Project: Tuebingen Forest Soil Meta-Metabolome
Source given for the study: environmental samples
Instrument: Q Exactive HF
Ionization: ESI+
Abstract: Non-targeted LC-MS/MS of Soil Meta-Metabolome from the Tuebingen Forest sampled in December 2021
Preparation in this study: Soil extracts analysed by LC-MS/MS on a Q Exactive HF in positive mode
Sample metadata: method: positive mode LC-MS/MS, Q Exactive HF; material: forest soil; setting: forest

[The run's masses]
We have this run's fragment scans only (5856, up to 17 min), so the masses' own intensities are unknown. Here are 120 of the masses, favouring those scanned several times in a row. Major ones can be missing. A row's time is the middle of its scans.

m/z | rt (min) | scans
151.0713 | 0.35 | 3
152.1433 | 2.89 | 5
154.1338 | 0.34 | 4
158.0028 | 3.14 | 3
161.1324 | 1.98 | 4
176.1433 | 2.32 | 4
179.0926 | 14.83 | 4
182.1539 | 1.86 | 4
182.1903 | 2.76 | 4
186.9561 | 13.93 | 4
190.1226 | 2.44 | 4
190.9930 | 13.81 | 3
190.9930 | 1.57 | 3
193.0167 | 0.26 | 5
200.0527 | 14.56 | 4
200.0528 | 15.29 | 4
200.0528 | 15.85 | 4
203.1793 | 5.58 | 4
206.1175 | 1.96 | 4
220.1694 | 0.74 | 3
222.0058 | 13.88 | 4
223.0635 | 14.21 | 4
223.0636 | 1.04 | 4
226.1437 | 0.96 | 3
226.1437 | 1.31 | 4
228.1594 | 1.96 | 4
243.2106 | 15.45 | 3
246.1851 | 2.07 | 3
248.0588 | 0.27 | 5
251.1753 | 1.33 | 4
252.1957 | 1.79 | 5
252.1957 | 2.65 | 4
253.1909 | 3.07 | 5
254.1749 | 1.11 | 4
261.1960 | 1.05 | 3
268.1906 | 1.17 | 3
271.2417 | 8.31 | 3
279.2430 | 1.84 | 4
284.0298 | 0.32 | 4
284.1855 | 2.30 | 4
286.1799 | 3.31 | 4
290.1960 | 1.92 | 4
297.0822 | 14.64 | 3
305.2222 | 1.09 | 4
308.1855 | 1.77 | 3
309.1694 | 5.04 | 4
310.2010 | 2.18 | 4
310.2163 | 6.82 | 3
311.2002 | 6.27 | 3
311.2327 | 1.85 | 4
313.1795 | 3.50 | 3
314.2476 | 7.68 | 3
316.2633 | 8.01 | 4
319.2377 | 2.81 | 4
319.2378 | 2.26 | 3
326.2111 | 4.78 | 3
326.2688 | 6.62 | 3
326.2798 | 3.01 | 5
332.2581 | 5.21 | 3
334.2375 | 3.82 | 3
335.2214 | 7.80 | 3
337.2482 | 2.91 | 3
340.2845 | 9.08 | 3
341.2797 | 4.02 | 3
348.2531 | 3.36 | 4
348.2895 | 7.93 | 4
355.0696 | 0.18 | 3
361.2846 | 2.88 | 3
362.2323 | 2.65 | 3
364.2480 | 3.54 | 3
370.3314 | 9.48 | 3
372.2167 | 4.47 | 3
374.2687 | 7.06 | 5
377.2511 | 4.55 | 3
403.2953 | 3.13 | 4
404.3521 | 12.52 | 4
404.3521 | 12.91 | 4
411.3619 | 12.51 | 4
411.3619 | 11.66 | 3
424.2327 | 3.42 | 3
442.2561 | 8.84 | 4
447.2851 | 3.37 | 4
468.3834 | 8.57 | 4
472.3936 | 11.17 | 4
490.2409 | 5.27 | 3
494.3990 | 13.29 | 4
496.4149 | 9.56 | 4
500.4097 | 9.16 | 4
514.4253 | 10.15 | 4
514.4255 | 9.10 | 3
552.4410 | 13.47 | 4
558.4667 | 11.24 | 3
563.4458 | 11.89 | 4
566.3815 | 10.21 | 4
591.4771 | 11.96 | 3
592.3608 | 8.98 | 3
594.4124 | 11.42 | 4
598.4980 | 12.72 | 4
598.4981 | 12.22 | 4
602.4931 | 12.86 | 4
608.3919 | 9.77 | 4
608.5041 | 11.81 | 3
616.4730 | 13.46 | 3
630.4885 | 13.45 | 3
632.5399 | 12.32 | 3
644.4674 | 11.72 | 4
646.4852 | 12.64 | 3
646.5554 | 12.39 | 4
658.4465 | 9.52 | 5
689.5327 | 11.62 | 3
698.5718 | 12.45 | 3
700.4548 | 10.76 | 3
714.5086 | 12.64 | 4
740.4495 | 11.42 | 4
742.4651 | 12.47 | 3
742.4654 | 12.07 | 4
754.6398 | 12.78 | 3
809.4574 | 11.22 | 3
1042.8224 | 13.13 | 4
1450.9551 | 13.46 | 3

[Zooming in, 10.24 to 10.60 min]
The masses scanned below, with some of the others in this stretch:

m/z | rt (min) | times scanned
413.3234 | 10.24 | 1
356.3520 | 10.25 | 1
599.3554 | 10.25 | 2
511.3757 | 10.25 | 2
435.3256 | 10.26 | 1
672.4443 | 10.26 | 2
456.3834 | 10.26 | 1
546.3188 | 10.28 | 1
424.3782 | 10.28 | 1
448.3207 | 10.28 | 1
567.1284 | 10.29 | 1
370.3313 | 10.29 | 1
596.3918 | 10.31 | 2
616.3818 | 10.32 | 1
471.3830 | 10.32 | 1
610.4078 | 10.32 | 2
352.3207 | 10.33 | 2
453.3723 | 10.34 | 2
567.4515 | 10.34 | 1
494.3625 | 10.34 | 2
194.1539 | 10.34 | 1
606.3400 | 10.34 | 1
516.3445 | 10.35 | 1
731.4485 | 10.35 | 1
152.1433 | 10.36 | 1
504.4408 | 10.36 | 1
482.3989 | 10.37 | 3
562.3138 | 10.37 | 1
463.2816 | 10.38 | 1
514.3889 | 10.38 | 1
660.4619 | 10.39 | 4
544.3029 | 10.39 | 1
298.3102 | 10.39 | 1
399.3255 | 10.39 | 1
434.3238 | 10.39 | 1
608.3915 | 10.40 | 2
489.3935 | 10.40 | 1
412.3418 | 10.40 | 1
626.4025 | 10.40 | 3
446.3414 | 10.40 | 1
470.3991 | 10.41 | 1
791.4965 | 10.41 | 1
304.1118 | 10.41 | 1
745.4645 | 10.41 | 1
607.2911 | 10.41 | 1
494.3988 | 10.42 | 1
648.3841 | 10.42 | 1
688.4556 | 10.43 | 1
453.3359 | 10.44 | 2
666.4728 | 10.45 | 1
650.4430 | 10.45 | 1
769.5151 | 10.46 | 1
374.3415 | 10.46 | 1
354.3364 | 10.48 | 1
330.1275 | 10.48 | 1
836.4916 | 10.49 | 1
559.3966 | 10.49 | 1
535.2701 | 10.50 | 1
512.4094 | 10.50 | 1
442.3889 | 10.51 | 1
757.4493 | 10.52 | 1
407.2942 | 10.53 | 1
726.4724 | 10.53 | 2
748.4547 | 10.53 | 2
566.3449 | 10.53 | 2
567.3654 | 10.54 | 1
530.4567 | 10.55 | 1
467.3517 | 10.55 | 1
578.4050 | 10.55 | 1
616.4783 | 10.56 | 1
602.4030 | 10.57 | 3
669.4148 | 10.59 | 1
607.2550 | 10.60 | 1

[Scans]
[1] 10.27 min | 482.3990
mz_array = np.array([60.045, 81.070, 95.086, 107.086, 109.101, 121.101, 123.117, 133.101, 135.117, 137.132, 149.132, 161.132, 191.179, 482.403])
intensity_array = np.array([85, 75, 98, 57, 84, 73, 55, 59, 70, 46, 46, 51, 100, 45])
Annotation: The ion is C32H52NO2+. Confidence 0.95.
Peak formulas, by exact mass: 60.045: C2H6NO+; 81.070: C6H9+; 95.086: C7H11+; 107.086: C8H11+; 109.101: C8H13+; 137.132: C10H17+; 191.179: C14H23+; 482.403: C32H52NO2+ (precursor)

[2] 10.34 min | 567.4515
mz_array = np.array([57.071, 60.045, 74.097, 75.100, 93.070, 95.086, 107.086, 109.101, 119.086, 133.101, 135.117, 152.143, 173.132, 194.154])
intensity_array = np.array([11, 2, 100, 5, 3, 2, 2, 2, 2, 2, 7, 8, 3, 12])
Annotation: Candidate ion formulas, none certain: C36H59N2O3+, score 0.61. If right, neutral C36H58N2O3, [M+H]+. If C36H59N2O3+: fragment formulas: 194.154 C12H20NO+, 152.143 C10H18N+, 74.097 C4H12N+, 57.071 C4H9+.

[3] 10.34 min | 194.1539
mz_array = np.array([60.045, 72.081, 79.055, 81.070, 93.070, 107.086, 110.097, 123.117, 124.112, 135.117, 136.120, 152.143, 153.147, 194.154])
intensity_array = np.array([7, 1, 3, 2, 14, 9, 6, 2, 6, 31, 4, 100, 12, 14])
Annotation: The ion is C12H20NO+. Confidence 0.99.
Peak formulas, by exact mass: 60.045: C2H6NO+; 93.070: C7H9+; 107.086: C8H11+; 110.097: C7H12N+; 124.112: C8H14N+; 152.143: C10H18N+; 194.154: C12H20NO+ (precursor)

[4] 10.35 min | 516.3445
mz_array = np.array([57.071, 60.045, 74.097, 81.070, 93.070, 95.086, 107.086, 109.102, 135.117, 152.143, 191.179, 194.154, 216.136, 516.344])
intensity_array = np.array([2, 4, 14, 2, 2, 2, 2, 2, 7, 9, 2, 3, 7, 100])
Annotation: Fragments with one fitting formula: 152.143 C10H18N+, 109.102 C8H13+, 107.086 C8H11+, 95.086 C7H11+, 93.070 C7H9+, 81.070 C6H9+.

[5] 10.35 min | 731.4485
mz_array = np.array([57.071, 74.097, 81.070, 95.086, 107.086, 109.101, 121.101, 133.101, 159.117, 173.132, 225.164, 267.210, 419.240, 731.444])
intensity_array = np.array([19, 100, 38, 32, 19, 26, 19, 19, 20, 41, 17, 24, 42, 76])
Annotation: Fragments with one fitting formula: 109.101 C8H13+, 107.086 C8H11+, 95.086 C7H11+, 81.070 C6H9+.

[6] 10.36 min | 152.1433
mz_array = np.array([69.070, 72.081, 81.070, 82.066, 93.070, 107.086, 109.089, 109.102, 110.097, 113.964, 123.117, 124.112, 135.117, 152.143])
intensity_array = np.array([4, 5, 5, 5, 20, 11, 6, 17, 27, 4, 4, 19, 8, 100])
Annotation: The ion is C10H18N+. Confidence 1.00.
Peak formulas, by exact mass: 69.070: C5H9+; 72.081: C4H10N+; 81.070: C6H9+; 82.066: C5H8N+; 93.070: C7H9+; 107.086: C8H11+; 109.102: C8H13+; 110.097: C7H12N+; 124.112: C8H14N+; 152.143: C10H18N+ (precursor)

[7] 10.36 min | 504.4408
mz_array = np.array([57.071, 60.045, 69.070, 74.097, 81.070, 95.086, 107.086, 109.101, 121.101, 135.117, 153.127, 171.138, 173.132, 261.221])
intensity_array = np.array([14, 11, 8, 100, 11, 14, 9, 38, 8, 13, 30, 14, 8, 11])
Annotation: The ion is C32H58NO3+. Confidence 0.99.
Peak formulas, by exact mass: 57.071: C4H9+; 69.070: C5H9+; 81.070: C6H9+; 95.086: C7H11+; 107.086: C8H11+; 109.101: C8H13+; 153.127: C10H17O+; 171.138: C10H19O2+; 261.221: C18H29O+

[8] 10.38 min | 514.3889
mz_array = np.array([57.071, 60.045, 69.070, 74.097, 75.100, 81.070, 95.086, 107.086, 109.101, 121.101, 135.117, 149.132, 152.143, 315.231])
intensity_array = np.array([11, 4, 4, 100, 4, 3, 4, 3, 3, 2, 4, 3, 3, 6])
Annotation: The ion is C32H52NO4+. Confidence 0.94.
Peak formulas, by exact mass: 57.071: C4H9+

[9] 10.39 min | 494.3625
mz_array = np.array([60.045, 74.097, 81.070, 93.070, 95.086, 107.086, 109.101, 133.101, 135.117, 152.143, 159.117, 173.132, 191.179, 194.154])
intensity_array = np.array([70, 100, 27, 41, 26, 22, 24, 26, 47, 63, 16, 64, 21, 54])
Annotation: Fragments with one fitting formula: 152.143 C10H18N+, 109.101 C8H13+, 107.086 C8H11+, 95.086 C7H11+, 93.070 C7H9+, 81.070 C6H9+, 74.097 C4H12N+.

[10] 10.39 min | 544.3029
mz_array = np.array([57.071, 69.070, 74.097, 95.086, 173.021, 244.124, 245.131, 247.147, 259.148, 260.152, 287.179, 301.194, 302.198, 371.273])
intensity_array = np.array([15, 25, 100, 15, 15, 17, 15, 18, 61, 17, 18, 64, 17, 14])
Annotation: Fragments with one fitting formula: 95.086 C7H11+.

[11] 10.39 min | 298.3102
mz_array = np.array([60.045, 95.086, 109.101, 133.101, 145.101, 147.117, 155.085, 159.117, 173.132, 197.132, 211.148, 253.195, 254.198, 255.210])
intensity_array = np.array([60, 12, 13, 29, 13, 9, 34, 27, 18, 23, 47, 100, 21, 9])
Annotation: The ion is C19H40NO+. A better scan would help confirm this.

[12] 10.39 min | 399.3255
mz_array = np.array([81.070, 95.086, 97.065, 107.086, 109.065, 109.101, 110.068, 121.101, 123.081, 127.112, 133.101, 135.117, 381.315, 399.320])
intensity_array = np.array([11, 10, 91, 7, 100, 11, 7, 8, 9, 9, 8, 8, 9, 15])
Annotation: C27H43O2+; most likely C27H42O2 as [M+H]+. No structure assigned. Confidence 0.94. Class: Steroids and steroid derivatives.
Possible structures for C27H42O2 [M+H]+ (probability): 3-oxocholest-4-en-26-al, CC(C=O)CCCC(C)C1CCC2C3CCC4=CC(=O)CCC4(C)C3CCC12C, p=0.13; Cholest-4-ene-3,24-dione, CC(C)C(=O)CCC(C)C1CCC2C3CCC4=CC(=O)CCC4(C)C3CCC12C, p=0.07; C=CC(C)(C)C(O)C(C)C1CCC2C3CCC4=CC(=O)CCC4(C)C3CCC12C, p=0.04; C=CC(C)CC(O)C(C)C1CCC2C3CCC4=CC(=O)CCC4(C)C3CCC12C, p=0.04; other, p=0.72
Peak formulas, by exact mass: 81.070: C6H9+; 95.086: C7H11+; 97.065: C6H9O+; 107.086: C8H11+; 109.065: C7H9O+; 109.101: C8H13+; 123.081: C8H11O+; 127.112: C8H15O+; 381.315: C27H41O+

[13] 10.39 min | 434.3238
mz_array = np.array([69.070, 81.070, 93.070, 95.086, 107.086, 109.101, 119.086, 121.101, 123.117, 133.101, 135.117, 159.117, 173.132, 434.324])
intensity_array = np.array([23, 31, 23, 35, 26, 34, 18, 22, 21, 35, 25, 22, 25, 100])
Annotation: C24H45NNaO4+; most likely C24H45NO4 as [M+Na]+. No structure assigned. This ion alone may not settle the call. Confidence 0.86.
Peak formulas, by exact mass: 69.070: C5H9+; 81.070: C6H9+; 93.070: C7H9+; 95.086: C7H11+; 107.086: C8H11+; 109.101: C8H13+; 119.086: C9H11+; 434.324: C24H45NNaO4+ (precursor)

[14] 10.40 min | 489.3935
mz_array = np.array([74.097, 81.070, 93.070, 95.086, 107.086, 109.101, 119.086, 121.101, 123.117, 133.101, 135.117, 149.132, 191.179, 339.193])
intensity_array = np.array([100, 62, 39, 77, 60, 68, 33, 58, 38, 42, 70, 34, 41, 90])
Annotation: The ion is C31H53O4+. Confidence 0.97. Class: Prenol lipids.
Peak formulas, by exact mass: 81.070: C6H9+; 93.070: C7H9+; 95.086: C7H11+; 107.086: C8H11+; 109.101: C8H13+; 119.086: C9H11+; 191.179: C14H23+

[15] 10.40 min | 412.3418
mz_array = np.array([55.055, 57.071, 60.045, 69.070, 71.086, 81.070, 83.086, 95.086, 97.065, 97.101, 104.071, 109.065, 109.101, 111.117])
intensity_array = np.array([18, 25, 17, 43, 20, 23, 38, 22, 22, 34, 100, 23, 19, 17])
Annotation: Comes out with scan 13, and together they fit one molecule, C24H45NO4, as [M+Na]+ there and [M+H]+ here. That would make the ion C24H46NO4+.
Peak formulas, by exact mass: 55.055: C4H7+; 57.071: C4H9+; 69.070: C5H9+; 71.086: C5H11+; 81.070: C6H9+; 83.086: C6H11+; 95.086: C7H11+; 97.065: C6H9O+; 97.101: C7H13+; 109.065: C7H9O+; 109.101: C8H13+; 111.117: C8H15+

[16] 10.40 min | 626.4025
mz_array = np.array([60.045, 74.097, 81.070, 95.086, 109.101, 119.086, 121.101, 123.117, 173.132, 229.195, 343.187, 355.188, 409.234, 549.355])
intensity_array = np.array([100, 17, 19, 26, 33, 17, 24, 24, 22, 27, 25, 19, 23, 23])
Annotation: Fragments with one fitting formula: 119.086 C9H11+, 109.101 C8H13+, 95.086 C7H11+, 81.070 C6H9+.

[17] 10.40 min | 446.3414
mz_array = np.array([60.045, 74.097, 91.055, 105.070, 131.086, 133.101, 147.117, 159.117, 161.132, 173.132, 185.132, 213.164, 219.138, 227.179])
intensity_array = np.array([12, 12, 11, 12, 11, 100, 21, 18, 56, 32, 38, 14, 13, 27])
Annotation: Candidate ion formulas, none certain: C31H44NO+, score 0.85. If C31H44NO+: peaks explained: 227.179 C17H23+, 213.164 C16H21+, 105.070 C8H9+, 91.055 C7H7+, 74.097 C4H12N+, 60.045 C2H6NO+.

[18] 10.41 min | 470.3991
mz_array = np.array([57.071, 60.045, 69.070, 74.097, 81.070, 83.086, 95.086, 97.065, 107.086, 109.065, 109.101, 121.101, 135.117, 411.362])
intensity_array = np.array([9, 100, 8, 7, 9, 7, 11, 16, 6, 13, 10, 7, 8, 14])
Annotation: Best ion formula, uncertain: C31H52NO2+. This ion alone may not settle the call. Confidence 0.83.
Peak formulas, by exact mass: 57.071: C4H9+; 60.045: C2H6NO+; 69.070: C5H9+; 74.097: C4H12N+; 81.070: C6H9+; 83.086: C6H11+; 95.086: C7H11+; 97.065: C6H9O+; 107.086: C8H11+; 109.065: C7H9O+; 109.101: C8H13+; 411.362: C29H47O+

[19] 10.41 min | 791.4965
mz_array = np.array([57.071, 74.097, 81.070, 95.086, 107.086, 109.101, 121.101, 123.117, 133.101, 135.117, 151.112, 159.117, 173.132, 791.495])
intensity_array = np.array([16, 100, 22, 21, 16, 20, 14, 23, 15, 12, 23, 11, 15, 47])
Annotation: Fragments with one fitting formula: 151.112 C10H15O+, 109.101 C8H13+, 107.086 C8H11+, 95.086 C7H11+, 81.070 C6H9+, 74.097 C4H12N+.

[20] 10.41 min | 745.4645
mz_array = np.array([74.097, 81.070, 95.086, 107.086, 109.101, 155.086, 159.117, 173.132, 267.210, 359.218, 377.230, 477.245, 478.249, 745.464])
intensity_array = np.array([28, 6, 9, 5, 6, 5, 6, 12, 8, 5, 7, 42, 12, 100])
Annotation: Fragments with one fitting formula: 155.086 C12H11+, 109.101 C8H13+, 107.086 C8H11+, 95.086 C7H11+, 81.070 C6H9+.

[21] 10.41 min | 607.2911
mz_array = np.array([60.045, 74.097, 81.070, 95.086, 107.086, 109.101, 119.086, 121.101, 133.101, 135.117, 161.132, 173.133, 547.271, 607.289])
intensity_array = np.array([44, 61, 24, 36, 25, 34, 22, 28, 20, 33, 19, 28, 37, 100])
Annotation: Precursor loses C2H4O2 to 547.271. Fragments with one fitting formula: 119.086 C9H11+, 109.101 C8H13+, 107.086 C8H11+, 95.086 C7H11+, 81.070 C6H9+, 74.097 C4H12N+.

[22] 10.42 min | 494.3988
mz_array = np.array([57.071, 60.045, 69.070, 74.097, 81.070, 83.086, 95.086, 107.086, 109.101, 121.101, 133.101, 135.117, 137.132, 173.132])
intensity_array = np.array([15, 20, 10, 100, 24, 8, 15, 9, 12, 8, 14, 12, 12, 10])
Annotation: Best ion formula, uncertain: C33H52NO2+. Confidence 0.59.
Peak formulas, by exact mass: 57.071: C4H9+; 60.045: C2H6NO+; 69.070: C5H9+; 74.097: C4H12N+; 81.070: C6H9+; 83.086: C6H11+; 95.086: C7H11+; 107.086: C8H11+; 109.101: C8H13+; 137.132: C10H17+

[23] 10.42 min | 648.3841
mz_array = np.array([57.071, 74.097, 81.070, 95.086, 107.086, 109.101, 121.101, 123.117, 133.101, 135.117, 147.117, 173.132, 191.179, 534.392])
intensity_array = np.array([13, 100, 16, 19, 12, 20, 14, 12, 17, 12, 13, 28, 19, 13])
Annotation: Fragments with one fitting formula: 109.101 C8H13+, 107.086 C8H11+, 95.086 C7H11+, 81.070 C6H9+.

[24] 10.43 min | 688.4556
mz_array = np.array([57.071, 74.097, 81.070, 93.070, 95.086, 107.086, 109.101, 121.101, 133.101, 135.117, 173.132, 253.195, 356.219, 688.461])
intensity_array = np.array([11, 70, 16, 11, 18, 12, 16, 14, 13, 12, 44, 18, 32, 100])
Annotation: Fragments with one fitting formula: 109.101 C8H13+, 107.086 C8H11+, 95.086 C7H11+, 93.070 C7H9+, 81.070 C6H9+.

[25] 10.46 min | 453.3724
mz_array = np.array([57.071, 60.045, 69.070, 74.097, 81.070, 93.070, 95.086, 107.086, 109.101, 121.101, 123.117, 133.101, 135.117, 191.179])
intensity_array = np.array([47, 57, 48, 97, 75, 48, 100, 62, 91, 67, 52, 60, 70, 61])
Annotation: The ion is C31H49O2+. Confidence 1.00.
Peak formulas, by exact mass: 57.071: C4H9+; 69.070: C5H9+; 81.070: C6H9+; 93.070: C7H9+; 95.086: C7H11+; 107.086: C8H11+; 109.101: C8H13+; 191.179: C14H23+

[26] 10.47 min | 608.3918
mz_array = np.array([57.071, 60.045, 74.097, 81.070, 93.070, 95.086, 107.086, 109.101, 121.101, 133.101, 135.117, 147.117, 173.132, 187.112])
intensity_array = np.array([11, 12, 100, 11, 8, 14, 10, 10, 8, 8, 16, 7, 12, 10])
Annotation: Best ion formula, uncertain: C35H55NNaO6+. This ion alone may not settle the call. Confidence 0.75.
Peak formulas, by exact mass: 57.071: C4H9+; 60.045: C2H6NO+; 74.097: C4H12N+; 81.070: C6H9+; 93.070: C7H9+; 95.086: C7H11+; 107.086: C8H11+; 109.101: C8H13+; 187.112: C13H15O+

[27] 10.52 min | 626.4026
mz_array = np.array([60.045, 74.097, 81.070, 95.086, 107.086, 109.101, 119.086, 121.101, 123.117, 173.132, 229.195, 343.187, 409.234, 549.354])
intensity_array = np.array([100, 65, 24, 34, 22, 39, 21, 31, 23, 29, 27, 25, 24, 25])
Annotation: Fragments with one fitting formula: 119.086 C9H11+, 109.101 C8H13+, 107.086 C8H11+, 95.086 C7H11+, 81.070 C6H9+.

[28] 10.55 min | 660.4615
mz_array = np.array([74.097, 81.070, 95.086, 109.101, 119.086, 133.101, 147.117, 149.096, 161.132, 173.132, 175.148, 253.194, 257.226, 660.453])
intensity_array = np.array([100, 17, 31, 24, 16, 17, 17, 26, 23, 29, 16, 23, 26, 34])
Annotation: The ion is C40H63NNaO5+. This ion alone may not settle the call. Confidence 0.94.
Peak formulas, by exact mass: 74.097: C4H12N+; 81.070: C6H9+; 95.086: C7H11+; 109.101: C8H13+; 119.086: C9H11+; 149.096: C10H13O+; 175.148: C13H19+; 253.194: C19H25+; 660.453: C40H63NNaO5+ (precursor)

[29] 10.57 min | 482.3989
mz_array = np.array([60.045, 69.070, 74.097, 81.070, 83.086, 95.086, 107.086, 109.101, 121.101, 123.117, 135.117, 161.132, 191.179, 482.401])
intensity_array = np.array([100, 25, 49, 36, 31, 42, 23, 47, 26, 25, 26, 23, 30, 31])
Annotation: The ion is C32H52NO2+. Confidence 0.95.
Peak formulas, by exact mass: 60.045: C2H6NO+; 69.070: C5H9+; 74.097: C4H12N+; 81.070: C6H9+; 83.086: C6H11+; 95.086: C7H11+; 107.086: C8H11+; 109.101: C8H13+; 191.179: C14H23+; 482.401: C32H52NO2+ (precursor)

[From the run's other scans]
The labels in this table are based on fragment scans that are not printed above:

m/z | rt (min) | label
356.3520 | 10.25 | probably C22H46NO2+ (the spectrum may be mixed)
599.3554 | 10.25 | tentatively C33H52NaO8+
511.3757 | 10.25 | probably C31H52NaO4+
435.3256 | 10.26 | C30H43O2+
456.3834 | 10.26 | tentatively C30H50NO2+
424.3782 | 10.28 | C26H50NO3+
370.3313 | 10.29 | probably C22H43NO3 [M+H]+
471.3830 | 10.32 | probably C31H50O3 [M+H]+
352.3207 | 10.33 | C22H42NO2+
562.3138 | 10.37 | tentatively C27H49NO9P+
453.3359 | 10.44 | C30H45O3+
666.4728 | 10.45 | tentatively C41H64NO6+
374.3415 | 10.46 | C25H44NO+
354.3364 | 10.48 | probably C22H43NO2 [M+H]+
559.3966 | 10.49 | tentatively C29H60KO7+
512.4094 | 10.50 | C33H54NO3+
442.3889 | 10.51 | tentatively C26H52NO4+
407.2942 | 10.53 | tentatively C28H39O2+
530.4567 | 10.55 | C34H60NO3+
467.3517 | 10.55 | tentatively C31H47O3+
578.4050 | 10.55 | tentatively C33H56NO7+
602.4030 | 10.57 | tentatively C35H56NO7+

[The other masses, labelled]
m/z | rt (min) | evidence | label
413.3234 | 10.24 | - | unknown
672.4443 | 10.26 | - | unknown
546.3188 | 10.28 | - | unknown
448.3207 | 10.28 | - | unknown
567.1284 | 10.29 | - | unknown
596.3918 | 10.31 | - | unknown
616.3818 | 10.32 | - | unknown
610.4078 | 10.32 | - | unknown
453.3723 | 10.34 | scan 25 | C31H49O2+
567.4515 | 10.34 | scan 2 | unknown
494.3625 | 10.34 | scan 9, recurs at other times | unknown (perhaps background, or a peak's tail)
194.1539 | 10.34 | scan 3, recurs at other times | C12H20NO+ (perhaps background, or a peak's tail)
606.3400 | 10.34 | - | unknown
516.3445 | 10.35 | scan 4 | unknown
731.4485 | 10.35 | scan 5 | unknown
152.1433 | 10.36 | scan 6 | C10H18N+
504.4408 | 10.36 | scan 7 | C32H58NO3+
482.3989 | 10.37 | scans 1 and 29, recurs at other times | C32H52NO2+ (perhaps background, or a peak's tail)
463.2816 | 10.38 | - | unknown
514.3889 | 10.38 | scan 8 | C32H52NO4+
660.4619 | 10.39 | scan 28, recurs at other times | probably C40H63NNaO5+ (perhaps background, or a peak's tail)
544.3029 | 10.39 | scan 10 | unknown
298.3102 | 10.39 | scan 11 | probably C19H40NO+
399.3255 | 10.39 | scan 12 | probably C27H42O2 [M+H]+
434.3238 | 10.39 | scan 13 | probably C24H45NO4 [M+Na]+
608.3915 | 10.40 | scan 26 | tentatively C35H55NNaO6+
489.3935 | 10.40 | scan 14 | C31H53O4+
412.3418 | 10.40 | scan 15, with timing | probably [M+H]+ of the molecule that gives 434.3238 (C24H45NO4)
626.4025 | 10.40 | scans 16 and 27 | unknown
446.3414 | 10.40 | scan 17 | unknown
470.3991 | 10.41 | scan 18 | tentatively C31H52NO2+
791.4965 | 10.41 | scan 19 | unknown
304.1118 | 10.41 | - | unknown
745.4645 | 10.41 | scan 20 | unknown
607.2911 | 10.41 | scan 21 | unknown
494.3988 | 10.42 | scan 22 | tentatively C33H52NO2+
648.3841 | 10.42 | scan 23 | unknown
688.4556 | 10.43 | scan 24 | unknown
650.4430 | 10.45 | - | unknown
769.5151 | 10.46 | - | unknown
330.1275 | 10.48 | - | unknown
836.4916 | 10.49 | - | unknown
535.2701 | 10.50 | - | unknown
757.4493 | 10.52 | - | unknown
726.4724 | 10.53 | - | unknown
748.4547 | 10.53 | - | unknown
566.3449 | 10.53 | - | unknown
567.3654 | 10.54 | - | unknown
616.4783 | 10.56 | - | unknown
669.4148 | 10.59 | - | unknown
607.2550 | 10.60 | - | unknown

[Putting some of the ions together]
- At 10.39 min, 2 masses probably come from one molecule, C24H45NO4: 434.3238 [M+Na]+ and 412.3418 [M+H]+.